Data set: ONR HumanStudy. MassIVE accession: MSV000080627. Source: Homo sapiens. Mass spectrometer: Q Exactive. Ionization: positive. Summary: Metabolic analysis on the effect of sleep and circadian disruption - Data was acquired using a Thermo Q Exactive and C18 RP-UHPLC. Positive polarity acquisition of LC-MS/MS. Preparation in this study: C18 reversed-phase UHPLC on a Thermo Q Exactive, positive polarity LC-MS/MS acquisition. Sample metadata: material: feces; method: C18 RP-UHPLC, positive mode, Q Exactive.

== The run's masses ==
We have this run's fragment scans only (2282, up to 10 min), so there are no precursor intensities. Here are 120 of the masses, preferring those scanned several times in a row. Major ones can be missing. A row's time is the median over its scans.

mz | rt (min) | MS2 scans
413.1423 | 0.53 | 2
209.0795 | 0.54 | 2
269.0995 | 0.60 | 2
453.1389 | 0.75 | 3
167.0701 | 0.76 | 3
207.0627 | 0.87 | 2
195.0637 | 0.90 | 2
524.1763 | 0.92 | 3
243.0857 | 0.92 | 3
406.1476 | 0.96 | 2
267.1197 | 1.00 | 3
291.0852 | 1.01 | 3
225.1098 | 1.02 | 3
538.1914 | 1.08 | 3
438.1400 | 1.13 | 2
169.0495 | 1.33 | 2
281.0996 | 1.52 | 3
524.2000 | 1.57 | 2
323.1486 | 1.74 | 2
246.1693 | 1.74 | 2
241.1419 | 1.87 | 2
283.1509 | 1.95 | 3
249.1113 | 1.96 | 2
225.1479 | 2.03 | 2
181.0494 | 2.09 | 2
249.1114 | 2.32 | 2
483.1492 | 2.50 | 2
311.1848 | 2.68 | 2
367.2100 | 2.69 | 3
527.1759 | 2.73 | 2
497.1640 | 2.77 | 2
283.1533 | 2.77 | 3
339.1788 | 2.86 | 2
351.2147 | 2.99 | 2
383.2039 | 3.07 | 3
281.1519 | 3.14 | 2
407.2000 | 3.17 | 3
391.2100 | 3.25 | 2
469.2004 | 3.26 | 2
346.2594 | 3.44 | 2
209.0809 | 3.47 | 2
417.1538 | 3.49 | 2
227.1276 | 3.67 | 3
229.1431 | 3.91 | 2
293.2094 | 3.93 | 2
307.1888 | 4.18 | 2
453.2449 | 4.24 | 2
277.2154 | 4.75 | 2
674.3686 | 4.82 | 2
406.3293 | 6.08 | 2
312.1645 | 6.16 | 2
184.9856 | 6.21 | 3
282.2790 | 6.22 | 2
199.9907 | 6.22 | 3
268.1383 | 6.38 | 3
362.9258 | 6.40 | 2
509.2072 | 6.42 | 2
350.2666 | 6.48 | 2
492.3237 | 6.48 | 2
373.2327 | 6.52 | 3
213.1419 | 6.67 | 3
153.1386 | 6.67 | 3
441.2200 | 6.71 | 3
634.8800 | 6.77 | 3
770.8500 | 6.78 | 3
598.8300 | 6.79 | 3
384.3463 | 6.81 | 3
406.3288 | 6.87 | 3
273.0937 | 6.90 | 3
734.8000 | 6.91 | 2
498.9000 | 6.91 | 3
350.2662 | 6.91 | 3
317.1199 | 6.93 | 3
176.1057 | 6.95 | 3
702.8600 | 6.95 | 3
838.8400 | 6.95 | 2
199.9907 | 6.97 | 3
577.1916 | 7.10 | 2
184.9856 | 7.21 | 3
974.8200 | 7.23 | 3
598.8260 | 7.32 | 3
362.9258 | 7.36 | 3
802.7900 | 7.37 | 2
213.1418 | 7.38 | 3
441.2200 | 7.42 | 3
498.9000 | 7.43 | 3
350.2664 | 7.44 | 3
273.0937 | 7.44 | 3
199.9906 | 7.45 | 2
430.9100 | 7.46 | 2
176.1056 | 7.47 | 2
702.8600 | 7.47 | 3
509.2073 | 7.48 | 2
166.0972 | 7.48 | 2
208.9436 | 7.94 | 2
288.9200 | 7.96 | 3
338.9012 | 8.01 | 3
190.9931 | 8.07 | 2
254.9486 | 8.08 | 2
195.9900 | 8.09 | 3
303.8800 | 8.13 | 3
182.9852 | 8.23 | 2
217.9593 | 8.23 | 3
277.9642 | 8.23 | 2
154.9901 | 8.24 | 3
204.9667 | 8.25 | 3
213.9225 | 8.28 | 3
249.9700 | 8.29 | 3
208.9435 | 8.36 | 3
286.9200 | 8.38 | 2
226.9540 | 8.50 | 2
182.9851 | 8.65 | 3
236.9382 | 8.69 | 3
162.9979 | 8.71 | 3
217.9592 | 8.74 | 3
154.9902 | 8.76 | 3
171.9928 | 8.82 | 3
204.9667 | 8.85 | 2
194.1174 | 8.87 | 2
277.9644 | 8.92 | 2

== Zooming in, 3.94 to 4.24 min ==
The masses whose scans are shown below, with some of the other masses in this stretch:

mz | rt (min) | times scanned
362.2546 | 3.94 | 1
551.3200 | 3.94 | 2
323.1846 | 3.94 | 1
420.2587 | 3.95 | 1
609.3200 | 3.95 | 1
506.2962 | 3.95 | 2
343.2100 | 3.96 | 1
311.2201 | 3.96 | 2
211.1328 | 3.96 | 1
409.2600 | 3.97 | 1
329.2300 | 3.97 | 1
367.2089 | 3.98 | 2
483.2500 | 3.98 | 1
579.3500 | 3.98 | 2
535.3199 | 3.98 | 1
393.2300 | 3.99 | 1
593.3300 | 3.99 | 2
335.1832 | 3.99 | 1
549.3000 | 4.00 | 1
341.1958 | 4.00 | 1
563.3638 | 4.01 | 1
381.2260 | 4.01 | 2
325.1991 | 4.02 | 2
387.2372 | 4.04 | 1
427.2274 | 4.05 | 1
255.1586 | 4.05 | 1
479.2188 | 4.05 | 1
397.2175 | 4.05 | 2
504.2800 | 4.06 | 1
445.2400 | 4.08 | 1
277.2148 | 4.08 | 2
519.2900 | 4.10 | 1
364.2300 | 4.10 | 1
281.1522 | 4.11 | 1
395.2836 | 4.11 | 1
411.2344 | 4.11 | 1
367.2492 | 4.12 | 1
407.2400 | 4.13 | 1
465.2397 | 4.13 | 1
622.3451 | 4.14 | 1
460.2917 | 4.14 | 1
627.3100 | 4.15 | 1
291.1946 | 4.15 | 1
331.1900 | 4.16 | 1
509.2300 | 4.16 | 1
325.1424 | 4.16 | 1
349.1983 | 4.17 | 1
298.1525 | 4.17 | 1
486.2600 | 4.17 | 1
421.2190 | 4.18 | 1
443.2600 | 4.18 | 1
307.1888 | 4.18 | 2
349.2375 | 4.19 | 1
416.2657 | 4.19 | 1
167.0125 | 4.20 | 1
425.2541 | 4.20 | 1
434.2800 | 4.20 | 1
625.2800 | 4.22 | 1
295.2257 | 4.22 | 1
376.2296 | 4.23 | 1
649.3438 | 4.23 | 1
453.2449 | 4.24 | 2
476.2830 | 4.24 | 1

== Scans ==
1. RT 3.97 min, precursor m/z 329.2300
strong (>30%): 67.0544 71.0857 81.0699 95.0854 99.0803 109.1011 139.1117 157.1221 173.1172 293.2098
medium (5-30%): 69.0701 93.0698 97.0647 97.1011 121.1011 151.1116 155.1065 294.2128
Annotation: C18H33O5+; most likely C18H32O5 as [M+H]+. No structure assigned.
Peak formulas, by exact mass:
m/z 67.0544 C5H7+
m/z 69.0701 C5H9+
m/z 71.0857 C5H11+
m/z 81.0699 C6H9+
m/z 93.0698 C7H9+
m/z 95.0854 C7H11+
m/z 97.0647 C6H9O+
m/z 97.1011 C7H13+
m/z 99.0803 C6H11O+
m/z 109.1011 C8H13+
m/z 121.1011 C9H13+
m/z 139.1117 C9H15O+
m/z 151.1116 C10H15O+
m/z 155.1065 C9H15O2+
m/z 157.1221 C9H17O2+
m/z 173.1172 C9H17O3+
m/z 293.2098 C18H29O3+ (loss of 2 H2O)

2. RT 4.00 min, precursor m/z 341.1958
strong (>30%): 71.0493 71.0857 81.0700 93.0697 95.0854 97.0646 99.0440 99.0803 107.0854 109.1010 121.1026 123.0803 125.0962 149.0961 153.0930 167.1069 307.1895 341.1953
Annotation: The ion is C18H29O6+.
Peak formulas, by exact mass:
m/z 71.0493 C4H7O+
m/z 71.0857 C5H11+
m/z 81.0700 C6H9+
m/z 93.0697 C7H9+
m/z 95.0854 C7H11+
m/z 97.0646 C6H9O+
m/z 99.0440 C5H7O2+
m/z 99.0803 C6H11O+
m/z 107.0854 C8H11+
m/z 109.1010 C8H13+
m/z 149.0961 C10H13O+
m/z 167.1069 C10H15O2+
m/z 341.1953 C18H29O6+ (precursor)

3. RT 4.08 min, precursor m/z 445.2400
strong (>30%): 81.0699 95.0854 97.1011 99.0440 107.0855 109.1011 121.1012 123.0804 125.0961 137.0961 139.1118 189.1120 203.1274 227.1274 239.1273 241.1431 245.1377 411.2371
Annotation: The ion is C22H37O9+.
Peak formulas, by exact mass:
m/z 81.0699 C6H9+
m/z 95.0854 C7H11+
m/z 97.1011 C7H13+
m/z 99.0440 C5H7O2+
m/z 107.0855 C8H11+
m/z 109.1011 C8H13+
m/z 121.1012 C9H13+
m/z 137.0961 C9H13O+
m/z 139.1118 C9H15O+
m/z 189.1120 C9H17O4+
m/z 203.1274 C10H19O4+
m/z 227.1274 C12H19O4+
m/z 239.1273 C13H19O4+
m/z 241.1431 C13H21O4+
m/z 245.1377 C12H21O5+

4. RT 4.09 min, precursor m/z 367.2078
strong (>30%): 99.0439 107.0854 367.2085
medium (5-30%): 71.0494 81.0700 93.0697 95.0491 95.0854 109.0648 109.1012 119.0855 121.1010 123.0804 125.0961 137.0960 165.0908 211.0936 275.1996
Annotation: Tentative composition C20H31O6+.
Peak formulas, by exact mass:
m/z 71.0494 C4H7O+
m/z 81.0700 C6H9+
m/z 93.0697 C7H9+
m/z 95.0491 C6H7O+
m/z 95.0854 C7H11+
m/z 99.0439 C5H7O2+
m/z 107.0854 C8H11+
m/z 109.0648 C7H9O+
m/z 109.1012 C8H13+
m/z 119.0855 C9H11+
m/z 121.1010 C9H13+
m/z 137.0960 C9H13O+
m/z 165.0908 C10H13O2+
m/z 275.1996 C18H27O2+ (loss of C2H4O4)
m/z 367.2085 C20H31O6+ (precursor)

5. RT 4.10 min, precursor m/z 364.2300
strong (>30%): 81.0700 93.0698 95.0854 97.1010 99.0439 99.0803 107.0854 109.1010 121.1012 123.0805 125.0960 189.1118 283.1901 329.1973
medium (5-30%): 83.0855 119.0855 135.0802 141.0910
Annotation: The ion is C17H34NO7+.
Peak formulas, by exact mass:
m/z 81.0700 C6H9+
m/z 83.0855 C6H11+
m/z 93.0698 C7H9+
m/z 95.0854 C7H11+
m/z 97.1010 C7H13+
m/z 99.0439 C5H7O2+
m/z 99.0803 C6H11O+
m/z 107.0854 C8H11+
m/z 109.1010 C8H13+
m/z 119.0855 C9H11+
m/z 121.1012 C9H13+
m/z 135.0802 C9H11O+
m/z 141.0910 C8H13O2+
m/z 189.1118 C9H17O4+
m/z 283.1901 C16H27O4+
m/z 329.1973 C17H29O6+ (loss of H2O + NH3)

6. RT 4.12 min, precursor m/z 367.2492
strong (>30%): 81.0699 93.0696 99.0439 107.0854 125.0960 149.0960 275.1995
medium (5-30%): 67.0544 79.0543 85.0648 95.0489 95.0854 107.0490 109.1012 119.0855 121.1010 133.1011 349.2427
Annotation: A weak lead: MG 18:4;O, C21H34O5, [M+H]+.
Peak formulas, by exact mass:
m/z 67.0544 C5H7+
m/z 79.0543 C6H7+
m/z 81.0699 C6H9+
m/z 85.0648 C5H9O+
m/z 93.0696 C7H9+
m/z 95.0489 C6H7O+
m/z 95.0854 C7H11+
m/z 99.0439 C5H7O2+
m/z 107.0490 C7H7O+
m/z 107.0854 C8H11+
m/z 109.1012 C8H13+
m/z 119.0855 C9H11+
m/z 121.1010 C9H13+
m/z 133.1011 C10H13+
m/z 149.0960 C10H13O+
m/z 275.1995 C18H27O2+ (loss of C3H8O3)

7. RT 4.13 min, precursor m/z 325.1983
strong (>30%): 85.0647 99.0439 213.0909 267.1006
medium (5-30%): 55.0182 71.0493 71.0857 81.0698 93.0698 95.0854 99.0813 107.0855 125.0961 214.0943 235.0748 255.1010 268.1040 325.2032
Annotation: The ion is C18H29O5+. A better scan would help confirm this.

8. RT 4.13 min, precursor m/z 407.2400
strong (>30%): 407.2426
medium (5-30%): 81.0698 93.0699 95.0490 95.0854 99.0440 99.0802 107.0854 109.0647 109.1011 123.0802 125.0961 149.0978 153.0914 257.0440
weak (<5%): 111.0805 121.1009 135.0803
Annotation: Low-mass fragments fit 121.1009 C9H13+, 109.1011 C8H13+, 107.0854 C8H11+, 95.0854 C7H11+, 93.0699 C7H9+, 81.0698 C6H9+. Formula: undetermined. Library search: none.

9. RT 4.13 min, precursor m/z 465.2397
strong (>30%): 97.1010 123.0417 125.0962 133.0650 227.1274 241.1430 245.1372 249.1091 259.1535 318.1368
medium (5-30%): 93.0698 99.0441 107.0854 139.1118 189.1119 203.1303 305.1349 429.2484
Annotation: Low-mass fragments fit 107.0854 C8H11+, 97.1010 C7H13+, 93.0698 C7H9+. Formula: undetermined. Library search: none.

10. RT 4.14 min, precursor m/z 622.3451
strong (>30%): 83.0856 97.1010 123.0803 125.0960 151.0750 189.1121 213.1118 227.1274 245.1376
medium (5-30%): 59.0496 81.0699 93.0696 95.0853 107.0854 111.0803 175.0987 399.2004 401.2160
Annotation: Low-mass fragments fit 107.0854 C8H11+, 97.1010 C7H13+, 95.0853 C7H11+, 93.0696 C7H9+, 83.0856 C6H11+, 81.0699 C6H9+, 59.0496 C3H7O+. Formula: undetermined. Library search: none.

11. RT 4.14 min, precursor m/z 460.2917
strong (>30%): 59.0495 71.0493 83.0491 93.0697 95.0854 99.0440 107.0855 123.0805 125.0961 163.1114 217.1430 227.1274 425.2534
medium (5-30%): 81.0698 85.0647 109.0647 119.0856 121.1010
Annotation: C23H42NO8+; most likely C23H38O8 as [M+NH4]+. No structure assigned.
Peak formulas, by exact mass:
m/z 59.0495 C3H7O+
m/z 71.0493 C4H7O+
m/z 81.0698 C6H9+
m/z 83.0491 C5H7O+
m/z 85.0647 C5H9O+
m/z 93.0697 C7H9+
m/z 95.0854 C7H11+
m/z 99.0440 C5H7O2+
m/z 107.0855 C8H11+
m/z 109.0647 C7H9O+
m/z 119.0856 C9H11+
m/z 121.1010 C9H13+
m/z 163.1114 C11H15O+
m/z 217.1430 C11H21O4+
m/z 227.1274 C12H19O4+
m/z 425.2534 C23H37O7+ (loss of H2O + NH3)

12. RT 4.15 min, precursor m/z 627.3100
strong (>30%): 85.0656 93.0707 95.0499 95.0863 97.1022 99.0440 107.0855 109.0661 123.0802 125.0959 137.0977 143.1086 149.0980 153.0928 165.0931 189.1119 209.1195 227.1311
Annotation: Low-mass fragments fit 107.0855 C8H11+, 97.1022 C7H13+, 95.0863 C7H11+, 95.0499 C6H7O+, 93.0707 C7H9+, 85.0656 C5H9O+. Formula: undetermined. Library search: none.

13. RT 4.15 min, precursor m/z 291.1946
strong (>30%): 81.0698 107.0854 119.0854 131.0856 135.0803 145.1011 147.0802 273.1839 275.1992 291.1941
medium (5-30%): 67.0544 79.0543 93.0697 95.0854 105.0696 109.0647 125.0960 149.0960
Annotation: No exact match. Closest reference: FA 18:3;O2 ([M+H-H2O]+ 293.2111), shifted by -2.0157 (-H2). That gives C18H27O3+. The scaffold is a hypothesis.
Peak formulas, by exact mass:
m/z 67.0544 C5H7+
m/z 79.0543 C6H7+
m/z 81.0698 C6H9+
m/z 93.0697 C7H9+
m/z 95.0854 C7H11+
m/z 105.0696 C8H9+
m/z 107.0854 C8H11+
m/z 109.0647 C7H9O+
m/z 119.0854 C9H11+
m/z 131.0856 C10H11+
m/z 135.0803 C9H11O+
m/z 145.1011 C11H13+
m/z 147.0802 C10H11O+
m/z 149.0960 C10H13O+
m/z 273.1839 C18H25O2+ (loss of H2O)
m/z 291.1941 C18H27O3+ (precursor)

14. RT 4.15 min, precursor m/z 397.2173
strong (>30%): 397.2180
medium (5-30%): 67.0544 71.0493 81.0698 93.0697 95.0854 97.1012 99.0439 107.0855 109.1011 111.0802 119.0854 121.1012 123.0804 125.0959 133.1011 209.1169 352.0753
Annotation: Low-mass fragments fit 133.1011 C10H13+, 121.1012 C9H13+, 119.0854 C9H11+, 109.1011 C8H13+, 107.0855 C8H11+, 97.1012 C7H13+, 95.0854 C7H11+, 93.0697 C7H9+, 81.0698 C6H9+, 67.0544 C5H7+. Tentative formulas, best first: C16H33N2O9+, score 0.09. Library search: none.

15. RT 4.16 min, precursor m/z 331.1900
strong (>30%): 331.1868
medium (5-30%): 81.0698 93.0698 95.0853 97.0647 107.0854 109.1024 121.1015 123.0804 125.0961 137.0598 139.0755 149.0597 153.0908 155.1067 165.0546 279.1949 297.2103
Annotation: Tentative composition C18H28NaO4+. Another ion of the same compound would help confirm this.
Peak formulas, by exact mass:
m/z 81.0698 C6H9+
m/z 93.0698 C7H9+
m/z 95.0853 C7H11+
m/z 97.0647 C6H9O+
m/z 107.0854 C8H11+
m/z 109.1024 C8H13+
m/z 121.1015 C9H13+
m/z 137.0598 C8H9O2+
m/z 139.0755 C8H11O2+
m/z 149.0597 C9H9O2+
m/z 153.0908 C9H13O2+
m/z 155.1067 C9H15O2+
m/z 165.0546 C9H9O3+
m/z 331.1868 C18H28NaO4+ (precursor)

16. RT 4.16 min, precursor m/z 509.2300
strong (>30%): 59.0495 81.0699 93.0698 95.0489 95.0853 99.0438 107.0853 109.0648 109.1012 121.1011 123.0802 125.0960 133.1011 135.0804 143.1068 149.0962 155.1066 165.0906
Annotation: Low-mass fragments fit 133.1011 C10H13+, 121.1011 C9H13+, 109.1012 C8H13+, 107.0853 C8H11+, 95.0853 C7H11+, 93.0698 C7H9+, 81.0699 C6H9+, 59.0495 C3H7O+. Formula: undetermined. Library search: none.

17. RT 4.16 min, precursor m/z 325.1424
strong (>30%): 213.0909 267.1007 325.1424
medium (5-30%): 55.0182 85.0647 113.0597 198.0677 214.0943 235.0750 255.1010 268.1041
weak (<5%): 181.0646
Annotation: C20H21O4+; most likely C20H20O4 as [M+H]+. No structure assigned.
Peak formulas, by exact mass:
m/z 55.0182 C3H3O+
m/z 85.0647 C5H9O+
m/z 113.0597 C6H9O2+
m/z 181.0646 C13H9O+
m/z 213.0909 C14H13O2+
m/z 235.0750 C16H11O2+ (loss of C4H10O2)
m/z 255.1010 C16H15O3+ (loss of C4H6O)
m/z 267.1007 C17H15O3+ (loss of C3H6O)
m/z 325.1424 C20H21O4+ (precursor)

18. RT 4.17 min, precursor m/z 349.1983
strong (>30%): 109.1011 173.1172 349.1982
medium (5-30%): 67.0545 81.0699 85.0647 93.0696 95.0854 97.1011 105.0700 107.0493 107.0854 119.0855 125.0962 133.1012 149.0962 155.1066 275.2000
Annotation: Tentative composition C20H29O5+. Possibly formed in the source.
Peak formulas, by exact mass:
m/z 67.0545 C5H7+
m/z 81.0699 C6H9+
m/z 85.0647 C5H9O+
m/z 93.0696 C7H9+
m/z 95.0854 C7H11+
m/z 97.1011 C7H13+
m/z 105.0700 C8H9+
m/z 107.0493 C7H7O+
m/z 107.0854 C8H11+
m/z 109.1011 C8H13+
m/z 119.0855 C9H11+
m/z 133.1012 C10H13+
m/z 149.0962 C10H13O+
m/z 155.1066 C9H15O2+
m/z 173.1172 C9H17O3+
m/z 275.2000 C18H27O2+ (loss of C2H2O3)
m/z 349.1982 C20H29O5+ (precursor)

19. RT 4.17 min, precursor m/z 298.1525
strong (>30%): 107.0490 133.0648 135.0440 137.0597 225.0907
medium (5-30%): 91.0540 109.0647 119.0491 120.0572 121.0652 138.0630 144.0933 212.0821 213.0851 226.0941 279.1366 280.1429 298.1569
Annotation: Losses from the precursor: H2O to 280.1429. Tentative formulas, best first: C17H20N3O2+, score 0.55. If right, neutral C17H19N3O2, [M+H]+. If C17H20N3O2+: fragment formulas: 280.1429 C17H18N3O+, 225.0907 C15H13O2+, 212.0821 C12H10N3O+, 137.0597 C8H9O2+, 135.0440 C8H7O2+, 133.0648 C9H9O+, 121.0652 C8H9O+, 119.0491 C8H7O+, 109.0647 C7H9O+, 107.0490 C7H7O+, 91.0540 C7H7+. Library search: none.

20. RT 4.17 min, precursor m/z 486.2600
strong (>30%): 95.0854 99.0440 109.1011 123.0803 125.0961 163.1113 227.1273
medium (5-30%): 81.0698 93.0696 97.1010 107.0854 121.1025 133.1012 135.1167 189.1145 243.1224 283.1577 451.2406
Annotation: Low-mass fragments fit 135.1167 C10H15+, 133.1012 C10H13+, 109.1011 C8H13+, 107.0854 C8H11+, 97.1010 C7H13+, 95.0854 C7H11+, 93.0696 C7H9+, 81.0698 C6H9+. Formula: undetermined. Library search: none.

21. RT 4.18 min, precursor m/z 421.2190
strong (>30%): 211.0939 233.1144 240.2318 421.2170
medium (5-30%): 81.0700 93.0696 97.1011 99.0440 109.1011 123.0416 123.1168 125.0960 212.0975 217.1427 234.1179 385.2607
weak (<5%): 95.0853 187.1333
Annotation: C21H34NaO7+; most likely C21H34O7 as [M+Na]+. No structure assigned.
Peak formulas, by exact mass:
m/z 81.0700 C6H9+
m/z 93.0696 C7H9+
m/z 95.0853 C7H11+
m/z 97.1011 C7H13+
m/z 99.0440 C5H7O2+
m/z 109.1011 C8H13+
m/z 123.0416 C5H8NaO2+
m/z 123.1168 C9H15+
m/z 187.1333 C10H19O3+
m/z 211.0939 C9H16NaO4+
m/z 217.1427 C11H21O4+
m/z 233.1144 C12H18NaO3+
m/z 421.2170 C21H34NaO7+ (precursor)

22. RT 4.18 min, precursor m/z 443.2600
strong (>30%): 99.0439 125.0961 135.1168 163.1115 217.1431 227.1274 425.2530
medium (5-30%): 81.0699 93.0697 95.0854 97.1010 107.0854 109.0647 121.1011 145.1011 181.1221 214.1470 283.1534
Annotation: Tentative composition C23H39O8+.
Peak formulas, by exact mass:
m/z 81.0699 C6H9+
m/z 93.0697 C7H9+
m/z 95.0854 C7H11+
m/z 97.1010 C7H13+
m/z 99.0439 C5H7O2+
m/z 107.0854 C8H11+
m/z 109.0647 C7H9O+
m/z 121.1011 C9H13+
m/z 135.1168 C10H15+
m/z 145.1011 C11H13+
m/z 163.1115 C11H15O+
m/z 181.1221 C11H17O2+
m/z 217.1431 C11H21O4+
m/z 227.1274 C12H19O4+
m/z 283.1534 C15H23O5+
m/z 425.2530 C23H37O7+ (loss of H2O)

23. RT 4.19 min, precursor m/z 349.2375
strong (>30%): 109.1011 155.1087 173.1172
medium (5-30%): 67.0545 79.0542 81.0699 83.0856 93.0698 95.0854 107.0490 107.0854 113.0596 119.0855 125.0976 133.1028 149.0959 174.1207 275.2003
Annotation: Comes out with scan 6, and together they fit one molecule, C21H34O5, as [M+H]+ there and [M+H-H2O]+ here. So this ion is probably C21H33O4+.
Peak formulas, by exact mass:
m/z 67.0545 C5H7+
m/z 79.0542 C6H7+
m/z 81.0699 C6H9+
m/z 83.0856 C6H11+
m/z 93.0698 C7H9+
m/z 95.0854 C7H11+
m/z 107.0490 C7H7O+
m/z 107.0854 C8H11+
m/z 109.1011 C8H13+
m/z 113.0596 C6H9O2+
m/z 119.0855 C9H11+
m/z 149.0959 C10H13O+
m/z 173.1172 C9H17O3+
m/z 275.2003 C18H27O2+ (loss of C3H6O2)

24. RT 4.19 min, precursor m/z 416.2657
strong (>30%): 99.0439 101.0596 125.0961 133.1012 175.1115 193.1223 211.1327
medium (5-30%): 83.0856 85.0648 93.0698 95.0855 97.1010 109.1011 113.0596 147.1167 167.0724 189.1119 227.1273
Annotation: Comes out with scan 21, and the two masses fit one molecule, C21H34O7, as [M+Na]+ there and [M+NH4]+ here. That would make the ion C21H38NO7+.
Peak formulas, by exact mass:
m/z 83.0856 C6H11+
m/z 85.0648 C5H9O+
m/z 93.0698 C7H9+
m/z 95.0855 C7H11+
m/z 97.1010 C7H13+
m/z 99.0439 C5H7O2+
m/z 101.0596 C5H9O2+
m/z 109.1011 C8H13+
m/z 113.0596 C6H9O2+
m/z 133.1012 C10H13+
m/z 147.1167 C11H15+
m/z 175.1115 C12H15O+
m/z 189.1119 C9H17O4+
m/z 193.1223 C12H17O2+
m/z 211.1327 C12H19O3+
m/z 227.1273 C12H19O4+

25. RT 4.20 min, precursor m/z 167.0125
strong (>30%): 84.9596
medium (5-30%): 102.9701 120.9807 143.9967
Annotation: Likely inorganic or metal-containing ion.

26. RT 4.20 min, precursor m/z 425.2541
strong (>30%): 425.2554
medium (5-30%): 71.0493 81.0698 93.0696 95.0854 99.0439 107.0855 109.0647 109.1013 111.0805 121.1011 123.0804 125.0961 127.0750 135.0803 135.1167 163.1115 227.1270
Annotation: Appears at about the same time as scan 11, and together they fit one molecule, C23H38O8, as [M+NH4]+ there and [M+H-H2O]+ here. So this ion is probably C23H37O7+.
Peak formulas, by exact mass:
m/z 71.0493 C4H7O+
m/z 81.0698 C6H9+
m/z 93.0696 C7H9+
m/z 95.0854 C7H11+
m/z 99.0439 C5H7O2+
m/z 107.0855 C8H11+
m/z 109.0647 C7H9O+
m/z 109.1013 C8H13+
m/z 111.0805 C7H11O+
m/z 121.1011 C9H13+
m/z 127.0750 C7H11O2+
m/z 135.0803 C9H11O+
m/z 135.1167 C10H15+
m/z 163.1115 C11H15O+
m/z 227.1270 C12H19O4+
m/z 425.2554 C23H37O7+ (precursor)

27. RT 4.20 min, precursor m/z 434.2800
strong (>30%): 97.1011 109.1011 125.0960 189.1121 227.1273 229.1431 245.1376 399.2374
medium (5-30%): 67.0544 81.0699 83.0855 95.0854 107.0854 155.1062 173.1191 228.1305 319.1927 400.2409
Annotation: Low-mass fragments fit 109.1011 C8H13+, 107.0854 C8H11+, 97.1011 C7H13+, 95.0854 C7H11+, 83.0855 C6H11+, 81.0699 C6H9+, 67.0544 C5H7+. Formula: undetermined. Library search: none.

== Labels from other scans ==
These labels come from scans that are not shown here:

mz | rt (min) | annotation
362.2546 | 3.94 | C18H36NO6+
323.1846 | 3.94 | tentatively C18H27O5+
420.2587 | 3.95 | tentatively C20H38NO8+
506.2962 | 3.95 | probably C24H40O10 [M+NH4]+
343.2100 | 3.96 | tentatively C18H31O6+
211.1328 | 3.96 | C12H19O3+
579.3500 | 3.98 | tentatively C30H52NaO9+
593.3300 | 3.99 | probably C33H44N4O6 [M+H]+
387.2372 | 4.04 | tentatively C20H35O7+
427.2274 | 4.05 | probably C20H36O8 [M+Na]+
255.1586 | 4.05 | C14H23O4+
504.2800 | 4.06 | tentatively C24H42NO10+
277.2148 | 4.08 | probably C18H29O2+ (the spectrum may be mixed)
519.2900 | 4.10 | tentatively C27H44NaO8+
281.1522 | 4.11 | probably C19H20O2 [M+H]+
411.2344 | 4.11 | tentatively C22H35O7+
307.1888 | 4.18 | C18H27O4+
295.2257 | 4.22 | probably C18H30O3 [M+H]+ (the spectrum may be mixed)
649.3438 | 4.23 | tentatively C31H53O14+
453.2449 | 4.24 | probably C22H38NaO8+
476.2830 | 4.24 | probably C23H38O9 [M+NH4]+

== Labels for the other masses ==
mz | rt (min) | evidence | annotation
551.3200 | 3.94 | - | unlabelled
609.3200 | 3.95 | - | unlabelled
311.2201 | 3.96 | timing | probably [M+H-H2O]+ of the molecule that gives 329.2300 (C18H32O5)
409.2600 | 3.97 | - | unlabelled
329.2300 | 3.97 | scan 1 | probably C18H32O5 [M+H]+
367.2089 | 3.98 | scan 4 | tentatively C20H31O6+
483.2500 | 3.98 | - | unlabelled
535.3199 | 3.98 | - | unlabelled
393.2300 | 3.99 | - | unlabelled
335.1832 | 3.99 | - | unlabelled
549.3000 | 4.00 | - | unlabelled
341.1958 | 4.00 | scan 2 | C18H29O6+
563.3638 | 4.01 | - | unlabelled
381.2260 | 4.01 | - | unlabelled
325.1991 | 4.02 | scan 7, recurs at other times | probably C18H29O5+ (perhaps background, or a peak's tail)
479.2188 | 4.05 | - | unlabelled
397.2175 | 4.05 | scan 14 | unlabelled
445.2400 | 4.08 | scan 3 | C22H37O9+
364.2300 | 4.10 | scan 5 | C17H34NO7+
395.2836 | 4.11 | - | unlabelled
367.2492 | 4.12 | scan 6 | tentatively MG 18:4;O, C21H34O5 [M+H]+
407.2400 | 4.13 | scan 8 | unlabelled
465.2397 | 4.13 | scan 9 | unlabelled
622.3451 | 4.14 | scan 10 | unlabelled
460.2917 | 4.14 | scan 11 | probably C23H38O8 [M+NH4]+
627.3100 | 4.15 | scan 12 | unlabelled
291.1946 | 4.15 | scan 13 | C18H27O3+
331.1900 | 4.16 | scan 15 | tentatively C18H28NaO4+
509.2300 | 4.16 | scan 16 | unlabelled
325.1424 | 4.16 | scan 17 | probably C20H20O4 [M+H]+
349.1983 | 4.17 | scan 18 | tentatively C20H29O5+
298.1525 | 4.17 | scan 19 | unlabelled
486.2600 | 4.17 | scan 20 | unlabelled
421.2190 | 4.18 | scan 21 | probably C21H34O7 [M+Na]+
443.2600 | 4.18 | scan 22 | tentatively C23H39O8+
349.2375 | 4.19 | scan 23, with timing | probably [M+H-H2O]+ of the molecule that gives 367.2492 (tentatively MG 18:4;O)
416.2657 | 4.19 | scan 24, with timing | probably [M+NH4]+ of the molecule that gives 421.2190 (C21H34O7)
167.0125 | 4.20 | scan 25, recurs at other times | probably an inorganic or metal-containing ion (perhaps background, or a peak's tail)
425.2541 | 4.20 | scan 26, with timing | probably [M+H-H2O]+ of the molecule that gives 460.2917 (C23H38O8)
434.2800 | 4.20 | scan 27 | unlabelled
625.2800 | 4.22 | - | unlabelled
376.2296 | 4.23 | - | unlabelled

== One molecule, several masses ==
- At 3.97 min, 2 masses probably come from one molecule, C18H32O5: 329.2300 [M+H]+ and 311.2201 [M+H-H2O]+.
- At 4.12 min, 2 masses probably come from one molecule, tentatively MG 18:4;O (C21H34O5): 367.2492 [M+H]+ and 349.2375 [M+H-H2O]+.
- At 4.14 min, 2 masses probably come from one molecule, C23H38O8: 460.2917 [M+NH4]+ and 425.2541 [M+H-H2O]+.
- At 4.18 min, 2 masses probably come from one molecule, C21H34O7: 421.2190 [M+Na]+ and 416.2657 [M+NH4]+.